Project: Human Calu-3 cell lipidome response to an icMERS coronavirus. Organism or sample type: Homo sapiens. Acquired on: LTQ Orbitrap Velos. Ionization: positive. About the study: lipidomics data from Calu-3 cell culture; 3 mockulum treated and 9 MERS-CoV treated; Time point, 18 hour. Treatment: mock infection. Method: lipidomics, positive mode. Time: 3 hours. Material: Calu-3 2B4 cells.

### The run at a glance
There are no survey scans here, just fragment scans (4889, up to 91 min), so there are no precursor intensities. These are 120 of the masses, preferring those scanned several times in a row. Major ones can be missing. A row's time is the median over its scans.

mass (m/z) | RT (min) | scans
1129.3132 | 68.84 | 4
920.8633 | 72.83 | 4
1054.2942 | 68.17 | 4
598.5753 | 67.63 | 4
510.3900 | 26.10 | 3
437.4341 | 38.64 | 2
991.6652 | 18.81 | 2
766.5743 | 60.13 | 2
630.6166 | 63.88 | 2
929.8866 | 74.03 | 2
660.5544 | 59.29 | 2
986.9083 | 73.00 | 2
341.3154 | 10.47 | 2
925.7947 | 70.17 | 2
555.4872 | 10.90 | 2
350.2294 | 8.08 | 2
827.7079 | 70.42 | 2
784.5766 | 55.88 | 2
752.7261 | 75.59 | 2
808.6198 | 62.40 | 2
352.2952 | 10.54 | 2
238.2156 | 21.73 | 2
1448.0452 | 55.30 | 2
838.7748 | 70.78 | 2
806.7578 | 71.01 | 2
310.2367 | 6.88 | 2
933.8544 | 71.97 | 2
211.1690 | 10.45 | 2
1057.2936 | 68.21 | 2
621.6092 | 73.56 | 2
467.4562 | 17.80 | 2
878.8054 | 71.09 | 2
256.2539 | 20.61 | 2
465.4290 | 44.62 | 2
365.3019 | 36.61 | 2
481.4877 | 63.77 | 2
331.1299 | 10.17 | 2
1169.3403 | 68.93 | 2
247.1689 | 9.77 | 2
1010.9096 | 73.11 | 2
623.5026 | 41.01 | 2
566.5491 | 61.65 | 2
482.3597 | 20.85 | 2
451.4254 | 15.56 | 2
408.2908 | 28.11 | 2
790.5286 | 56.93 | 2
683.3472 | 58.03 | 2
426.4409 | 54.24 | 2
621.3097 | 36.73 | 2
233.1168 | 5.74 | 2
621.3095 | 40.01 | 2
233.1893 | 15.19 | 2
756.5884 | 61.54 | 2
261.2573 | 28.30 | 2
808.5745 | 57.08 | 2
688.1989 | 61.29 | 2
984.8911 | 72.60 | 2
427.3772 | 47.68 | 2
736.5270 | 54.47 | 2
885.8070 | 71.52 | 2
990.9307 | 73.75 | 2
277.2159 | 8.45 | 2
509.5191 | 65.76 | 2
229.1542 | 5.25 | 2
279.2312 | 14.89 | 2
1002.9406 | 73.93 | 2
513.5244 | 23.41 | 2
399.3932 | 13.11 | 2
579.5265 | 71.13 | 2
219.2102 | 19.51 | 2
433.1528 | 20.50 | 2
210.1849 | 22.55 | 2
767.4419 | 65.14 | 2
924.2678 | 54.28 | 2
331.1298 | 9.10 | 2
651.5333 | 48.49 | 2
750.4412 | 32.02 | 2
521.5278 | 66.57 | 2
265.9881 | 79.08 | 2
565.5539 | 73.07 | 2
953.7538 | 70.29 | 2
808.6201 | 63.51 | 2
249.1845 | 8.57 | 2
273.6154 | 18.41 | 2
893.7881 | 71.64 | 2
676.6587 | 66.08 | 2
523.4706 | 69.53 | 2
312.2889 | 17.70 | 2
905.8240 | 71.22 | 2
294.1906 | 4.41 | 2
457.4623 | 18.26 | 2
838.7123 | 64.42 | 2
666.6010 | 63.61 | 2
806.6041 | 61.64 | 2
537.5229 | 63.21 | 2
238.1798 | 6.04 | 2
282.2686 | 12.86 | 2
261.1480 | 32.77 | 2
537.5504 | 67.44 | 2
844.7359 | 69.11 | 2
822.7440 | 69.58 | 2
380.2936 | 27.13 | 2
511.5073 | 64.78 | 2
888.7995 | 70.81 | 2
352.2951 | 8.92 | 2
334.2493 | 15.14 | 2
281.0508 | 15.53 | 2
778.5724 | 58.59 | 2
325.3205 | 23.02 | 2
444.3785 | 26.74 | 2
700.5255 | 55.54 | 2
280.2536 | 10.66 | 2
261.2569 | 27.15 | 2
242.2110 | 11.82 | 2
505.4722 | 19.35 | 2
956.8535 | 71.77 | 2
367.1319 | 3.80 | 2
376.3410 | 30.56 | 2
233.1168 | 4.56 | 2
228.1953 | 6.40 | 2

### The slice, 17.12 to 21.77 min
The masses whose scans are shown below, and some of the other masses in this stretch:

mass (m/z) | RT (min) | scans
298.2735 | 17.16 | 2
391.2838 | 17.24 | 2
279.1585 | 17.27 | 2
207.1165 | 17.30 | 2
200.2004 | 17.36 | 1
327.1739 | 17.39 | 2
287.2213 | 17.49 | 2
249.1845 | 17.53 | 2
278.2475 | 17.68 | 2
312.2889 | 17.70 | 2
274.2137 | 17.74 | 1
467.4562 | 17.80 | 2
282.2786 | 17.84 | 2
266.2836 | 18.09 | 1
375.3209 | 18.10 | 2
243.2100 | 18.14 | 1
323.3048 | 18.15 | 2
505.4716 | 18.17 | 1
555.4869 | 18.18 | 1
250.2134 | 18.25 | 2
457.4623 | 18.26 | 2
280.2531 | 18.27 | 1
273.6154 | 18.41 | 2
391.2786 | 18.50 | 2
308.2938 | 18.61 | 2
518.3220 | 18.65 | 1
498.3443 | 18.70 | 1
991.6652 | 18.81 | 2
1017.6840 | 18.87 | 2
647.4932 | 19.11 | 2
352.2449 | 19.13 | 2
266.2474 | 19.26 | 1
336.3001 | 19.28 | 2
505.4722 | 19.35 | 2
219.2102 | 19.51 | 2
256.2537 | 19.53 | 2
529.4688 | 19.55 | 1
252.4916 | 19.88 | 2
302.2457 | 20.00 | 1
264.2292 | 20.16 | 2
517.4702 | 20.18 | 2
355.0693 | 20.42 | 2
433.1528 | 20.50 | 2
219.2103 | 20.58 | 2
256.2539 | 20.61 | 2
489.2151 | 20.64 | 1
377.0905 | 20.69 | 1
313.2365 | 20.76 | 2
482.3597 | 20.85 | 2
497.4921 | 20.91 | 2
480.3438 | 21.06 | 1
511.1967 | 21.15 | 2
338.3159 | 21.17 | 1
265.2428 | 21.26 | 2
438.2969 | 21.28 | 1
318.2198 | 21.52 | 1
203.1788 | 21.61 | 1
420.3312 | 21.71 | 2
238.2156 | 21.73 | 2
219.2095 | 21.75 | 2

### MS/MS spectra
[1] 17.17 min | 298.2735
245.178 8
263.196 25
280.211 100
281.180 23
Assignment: Ion formula probably C18H36NO2+. A better scan would help confirm this. Some main peaks are unassigned, so the spectrum may be mixed.

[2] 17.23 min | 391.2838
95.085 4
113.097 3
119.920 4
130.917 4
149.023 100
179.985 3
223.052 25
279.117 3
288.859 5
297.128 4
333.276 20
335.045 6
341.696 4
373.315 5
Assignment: Tentatively Dioctyl Phthalate, CCCCCCCCOC(=O)c1ccccc1C(=O)OCCCCCCCC or a related isomer (C24H38O4, [M+H]+).
Possible structures for C24H38O4 [M+H]+ (probability):
Dioctyl Phthalate, CCCCCCCCOC(=O)c1ccccc1C(=O)OCCCCCCCC (0.04)
Diisooctyl phthalate, CC(C)CCCCCOC(=O)c1ccccc1C(=O)OCCCCCC(C)C (0.04)
Di-n-2-propylpentylphthalate, CCCC(CCC)COC(=O)c1ccccc1C(=O)OCC(CCC)CCC (0.03)
something else (0.89)
Assigned peaks:
149.023 C8H5O3+

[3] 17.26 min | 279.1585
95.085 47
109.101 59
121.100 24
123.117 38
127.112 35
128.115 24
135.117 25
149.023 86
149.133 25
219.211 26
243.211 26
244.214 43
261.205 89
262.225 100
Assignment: Ion formula probably C16H23O4+.
Possible structures for C16H22O4 [M+H]+ (probability):
Diisobutyl phthalate, CC(C)COC(=O)c1ccccc1C(=O)OCC(C)C (0.07)
Octyl hydrogen phthalate, CCCCCCCCOC(=O)c1ccccc1C(=O)O (0.04)
something else (0.89)
Assigned peaks:
149.133 C11H17+ loss of C5H6O4
149.023 C8H5O3+ loss of C8H18O
135.117 C10H15+ loss of C6H8O4
127.112 C8H15O+ loss of C8H8O3
123.117 C9H15+ loss of C7H8O4
121.100 C9H13+ loss of C7H10O4
109.101 C8H13+ loss of C8H10O4
95.085 C7H11+ loss of C9H12O4

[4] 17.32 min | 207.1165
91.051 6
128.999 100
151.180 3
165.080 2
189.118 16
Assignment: Ion formula C16H15+; adduct and structure open. A better scan would help confirm this. Some main peaks are unassigned, so the spectrum may be mixed.

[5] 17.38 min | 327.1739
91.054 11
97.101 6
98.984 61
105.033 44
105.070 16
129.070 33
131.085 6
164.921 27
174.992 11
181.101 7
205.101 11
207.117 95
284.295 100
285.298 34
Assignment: Ion formula probably C24H23O+.

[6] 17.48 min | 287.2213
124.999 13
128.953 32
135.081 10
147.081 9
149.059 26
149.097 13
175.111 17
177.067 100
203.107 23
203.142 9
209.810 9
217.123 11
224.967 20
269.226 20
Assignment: Ion formula probably C16H31O4+. A better scan would help confirm this.

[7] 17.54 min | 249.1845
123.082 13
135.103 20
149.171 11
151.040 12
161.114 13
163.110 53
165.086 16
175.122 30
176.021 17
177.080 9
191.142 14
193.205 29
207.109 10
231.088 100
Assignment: Ion formula C16H25O2+; adduct and structure open. A better scan would help confirm this. Some main peaks are unassigned, so the spectrum may be mixed.

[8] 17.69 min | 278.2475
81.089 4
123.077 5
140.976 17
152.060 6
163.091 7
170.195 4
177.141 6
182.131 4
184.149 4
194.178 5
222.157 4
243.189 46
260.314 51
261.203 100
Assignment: Ion formula C18H32NO+; adduct and structure open. A better scan would help confirm this. Some main peaks are unassigned, so the spectrum may be mixed.

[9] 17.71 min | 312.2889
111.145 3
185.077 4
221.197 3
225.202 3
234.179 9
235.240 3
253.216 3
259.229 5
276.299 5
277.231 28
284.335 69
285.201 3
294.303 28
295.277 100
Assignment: Ion formula probably C19H38NO2+. Some main peaks are unassigned, so the spectrum may be mixed.

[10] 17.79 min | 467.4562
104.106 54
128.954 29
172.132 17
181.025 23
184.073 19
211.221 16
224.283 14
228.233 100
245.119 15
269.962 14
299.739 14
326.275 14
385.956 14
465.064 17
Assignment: Ion formula probably C29H59N2O2+. A better scan would help confirm this.

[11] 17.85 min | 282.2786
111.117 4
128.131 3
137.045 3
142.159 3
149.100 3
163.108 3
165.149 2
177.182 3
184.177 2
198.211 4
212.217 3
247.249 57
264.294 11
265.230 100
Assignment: Ion formula probably C18H36NO+. Some main peaks are unassigned, so the spectrum may be mixed.

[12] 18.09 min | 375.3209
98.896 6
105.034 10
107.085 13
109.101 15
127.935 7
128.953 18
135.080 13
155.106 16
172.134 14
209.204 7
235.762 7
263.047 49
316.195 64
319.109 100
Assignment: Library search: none. No formula scored well. Fragments with one fitting formula: 155.106 C9H15O2+, 135.080 C9H11O+, 109.101 C8H13+.

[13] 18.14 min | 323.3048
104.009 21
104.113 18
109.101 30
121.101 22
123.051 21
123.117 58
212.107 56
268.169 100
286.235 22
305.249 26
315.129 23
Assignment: Ion formula probably C20H39N2O+. A better scan would help confirm this.

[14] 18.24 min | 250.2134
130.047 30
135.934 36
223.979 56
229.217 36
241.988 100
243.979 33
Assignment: Ion formula probably C14H29NNaO+. This ion alone may not settle the call. Some main peaks are unassigned, so the spectrum may be mixed.

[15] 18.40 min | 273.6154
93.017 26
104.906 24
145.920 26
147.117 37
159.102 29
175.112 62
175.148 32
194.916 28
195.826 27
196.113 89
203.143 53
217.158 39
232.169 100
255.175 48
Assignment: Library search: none. No formula scored well.

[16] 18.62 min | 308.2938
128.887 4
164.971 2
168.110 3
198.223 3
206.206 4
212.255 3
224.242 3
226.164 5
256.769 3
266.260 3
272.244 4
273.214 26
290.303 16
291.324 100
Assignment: Ion formula C20H38NO+; adduct and structure open. A better scan would help confirm this. Some main peaks are unassigned, so the spectrum may be mixed.

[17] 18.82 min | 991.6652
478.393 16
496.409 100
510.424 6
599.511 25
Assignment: Ion formula C48H101N2O14P2+; adduct and structure open. A better scan would help confirm this.

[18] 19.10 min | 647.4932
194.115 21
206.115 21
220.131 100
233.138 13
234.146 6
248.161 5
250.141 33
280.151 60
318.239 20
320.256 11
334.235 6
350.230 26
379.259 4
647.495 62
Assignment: C36H68N2NaO6+; most likely C36H68N2O6 as [M+Na]+. No structure assigned.
Assigned peaks:
647.495 C36H68N2NaO6+ (precursor)
379.259 C21H35N2O4+
350.230 C18H33NNaO4+
334.235 C18H33NNaO3+
320.256 C18H35NNaO2+
318.239 C18H33NNaO2+
280.151 C13H23NNaO4+
250.141 C12H21NNaO3+
248.161 C13H23NNaO2+
234.146 C12H21NNaO2+
233.138 C11H21O5+
220.131 C11H19NNaO2+
206.115 C10H17NNaO2+
194.115 C9H17NNaO2+

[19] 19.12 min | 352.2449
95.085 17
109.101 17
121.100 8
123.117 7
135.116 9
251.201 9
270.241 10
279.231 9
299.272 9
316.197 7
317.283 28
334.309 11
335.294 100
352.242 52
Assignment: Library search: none. No formula scored well. Fragments with one fitting formula: 123.117 C9H15+, 109.101 C8H13+, 95.085 C7H11+.

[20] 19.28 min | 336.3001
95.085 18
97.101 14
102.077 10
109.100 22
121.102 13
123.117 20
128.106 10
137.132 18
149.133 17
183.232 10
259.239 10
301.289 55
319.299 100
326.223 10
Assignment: Ion formula probably C20H38N3O+.

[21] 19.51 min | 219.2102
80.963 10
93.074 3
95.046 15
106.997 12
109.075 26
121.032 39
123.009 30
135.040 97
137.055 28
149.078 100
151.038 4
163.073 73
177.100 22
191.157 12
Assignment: Ion formula C16H27+; adduct and structure open. A better scan would help confirm this. Some main peaks are unassigned, so the spectrum may be mixed.

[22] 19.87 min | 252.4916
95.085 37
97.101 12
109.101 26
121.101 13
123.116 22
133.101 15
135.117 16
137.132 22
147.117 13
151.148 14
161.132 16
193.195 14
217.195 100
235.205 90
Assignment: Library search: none. No formula scored well.

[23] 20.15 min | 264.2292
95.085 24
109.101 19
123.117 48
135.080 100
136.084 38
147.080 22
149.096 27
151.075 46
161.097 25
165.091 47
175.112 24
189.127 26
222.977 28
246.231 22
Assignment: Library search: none. No formula scored well.

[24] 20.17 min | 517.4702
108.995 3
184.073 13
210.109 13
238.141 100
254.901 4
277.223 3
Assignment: Ion formula probably C31H62N2NaO2+. This ion alone may not settle the call. Some main peaks are unassigned, so the spectrum may be mixed.

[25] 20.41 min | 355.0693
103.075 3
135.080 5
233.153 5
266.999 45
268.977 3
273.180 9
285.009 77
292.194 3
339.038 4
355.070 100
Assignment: Likely siloxane background ion.

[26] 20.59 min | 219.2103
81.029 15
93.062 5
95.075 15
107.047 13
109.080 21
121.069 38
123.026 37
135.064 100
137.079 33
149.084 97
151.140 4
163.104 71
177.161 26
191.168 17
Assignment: Ion formula C16H27+; adduct and structure open. A better scan would help confirm this. Some main peaks are unassigned, so the spectrum may be mixed.

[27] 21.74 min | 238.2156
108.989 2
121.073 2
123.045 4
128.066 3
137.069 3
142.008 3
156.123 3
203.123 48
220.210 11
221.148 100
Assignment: Ion formula C15H28NO+; adduct and structure open. A better scan would help confirm this. Some main peaks are unassigned, so the spectrum may be mixed.

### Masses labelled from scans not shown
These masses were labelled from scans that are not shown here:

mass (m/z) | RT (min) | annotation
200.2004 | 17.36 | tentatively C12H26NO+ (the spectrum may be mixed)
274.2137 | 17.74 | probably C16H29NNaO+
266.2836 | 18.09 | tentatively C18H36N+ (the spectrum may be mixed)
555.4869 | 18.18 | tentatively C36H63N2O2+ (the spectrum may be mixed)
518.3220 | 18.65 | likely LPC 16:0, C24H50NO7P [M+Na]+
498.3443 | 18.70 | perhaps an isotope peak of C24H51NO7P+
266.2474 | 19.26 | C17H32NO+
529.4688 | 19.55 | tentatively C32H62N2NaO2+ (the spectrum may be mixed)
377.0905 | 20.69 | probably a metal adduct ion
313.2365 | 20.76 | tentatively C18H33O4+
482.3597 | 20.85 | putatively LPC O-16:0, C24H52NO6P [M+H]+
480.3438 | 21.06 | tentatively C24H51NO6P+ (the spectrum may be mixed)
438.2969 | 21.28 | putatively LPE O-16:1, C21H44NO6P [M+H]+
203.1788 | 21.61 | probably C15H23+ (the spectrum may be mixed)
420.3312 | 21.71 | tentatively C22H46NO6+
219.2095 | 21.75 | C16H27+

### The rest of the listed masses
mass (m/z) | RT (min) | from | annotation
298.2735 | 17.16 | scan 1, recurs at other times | tentatively C18H36NO2+ (the spectrum may be mixed) (perhaps background, or a peak's tail)
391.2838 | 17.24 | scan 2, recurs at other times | tentatively Dioctyl Phthalate or an isomer, C24H38O4 [M+H]+, usually a lab contaminant (perhaps background, or a peak's tail)
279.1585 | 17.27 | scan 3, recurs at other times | tentatively C16H23O4+ (perhaps background, or a peak's tail)
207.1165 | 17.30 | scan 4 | probably C16H15+ (the spectrum may be mixed)
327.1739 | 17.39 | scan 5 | tentatively C24H23O+
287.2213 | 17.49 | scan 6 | tentatively C16H31O4+
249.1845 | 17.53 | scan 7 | probably C16H25O2+ (the spectrum may be mixed)
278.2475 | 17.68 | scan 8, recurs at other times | probably C18H32NO+ (the spectrum may be mixed) (perhaps background, or a peak's tail)
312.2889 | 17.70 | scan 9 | tentatively C19H38NO2+ (the spectrum may be mixed)
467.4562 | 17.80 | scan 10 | tentatively C29H59N2O2+
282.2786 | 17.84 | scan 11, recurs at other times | tentatively C18H36NO+ (the spectrum may be mixed) (perhaps background, or a peak's tail)
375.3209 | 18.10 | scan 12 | no label
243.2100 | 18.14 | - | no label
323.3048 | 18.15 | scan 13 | tentatively C20H39N2O+
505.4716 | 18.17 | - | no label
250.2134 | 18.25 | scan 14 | tentatively C14H29NNaO+ (the spectrum may be mixed)
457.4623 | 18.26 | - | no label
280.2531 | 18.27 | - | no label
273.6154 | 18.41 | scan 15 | no label
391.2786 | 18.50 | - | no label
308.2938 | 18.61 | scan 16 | probably C20H38NO+ (the spectrum may be mixed)
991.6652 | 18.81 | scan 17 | probably C48H101N2O14P2+
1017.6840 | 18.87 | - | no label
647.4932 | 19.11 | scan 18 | probably C36H68N2O6 [M+Na]+
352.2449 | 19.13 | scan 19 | no label
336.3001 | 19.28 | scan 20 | tentatively C20H38N3O+
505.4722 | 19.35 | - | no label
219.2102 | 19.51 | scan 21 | probably C16H27+ (the spectrum may be mixed)
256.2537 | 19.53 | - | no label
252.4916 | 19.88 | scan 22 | no label
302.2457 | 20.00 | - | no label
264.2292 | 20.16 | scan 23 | no label
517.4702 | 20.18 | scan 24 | tentatively C31H62N2NaO2+ (the spectrum may be mixed)
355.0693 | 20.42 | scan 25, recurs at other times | probably a siloxane background ion (perhaps background, or a peak's tail)
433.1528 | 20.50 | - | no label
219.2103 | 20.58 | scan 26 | probably C16H27+ (the spectrum may be mixed)
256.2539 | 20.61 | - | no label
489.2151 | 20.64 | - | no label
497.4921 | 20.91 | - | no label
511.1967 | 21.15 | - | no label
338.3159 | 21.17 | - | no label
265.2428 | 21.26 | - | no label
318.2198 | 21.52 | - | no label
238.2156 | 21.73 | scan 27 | probably C15H28NO+ (the spectrum may be mixed)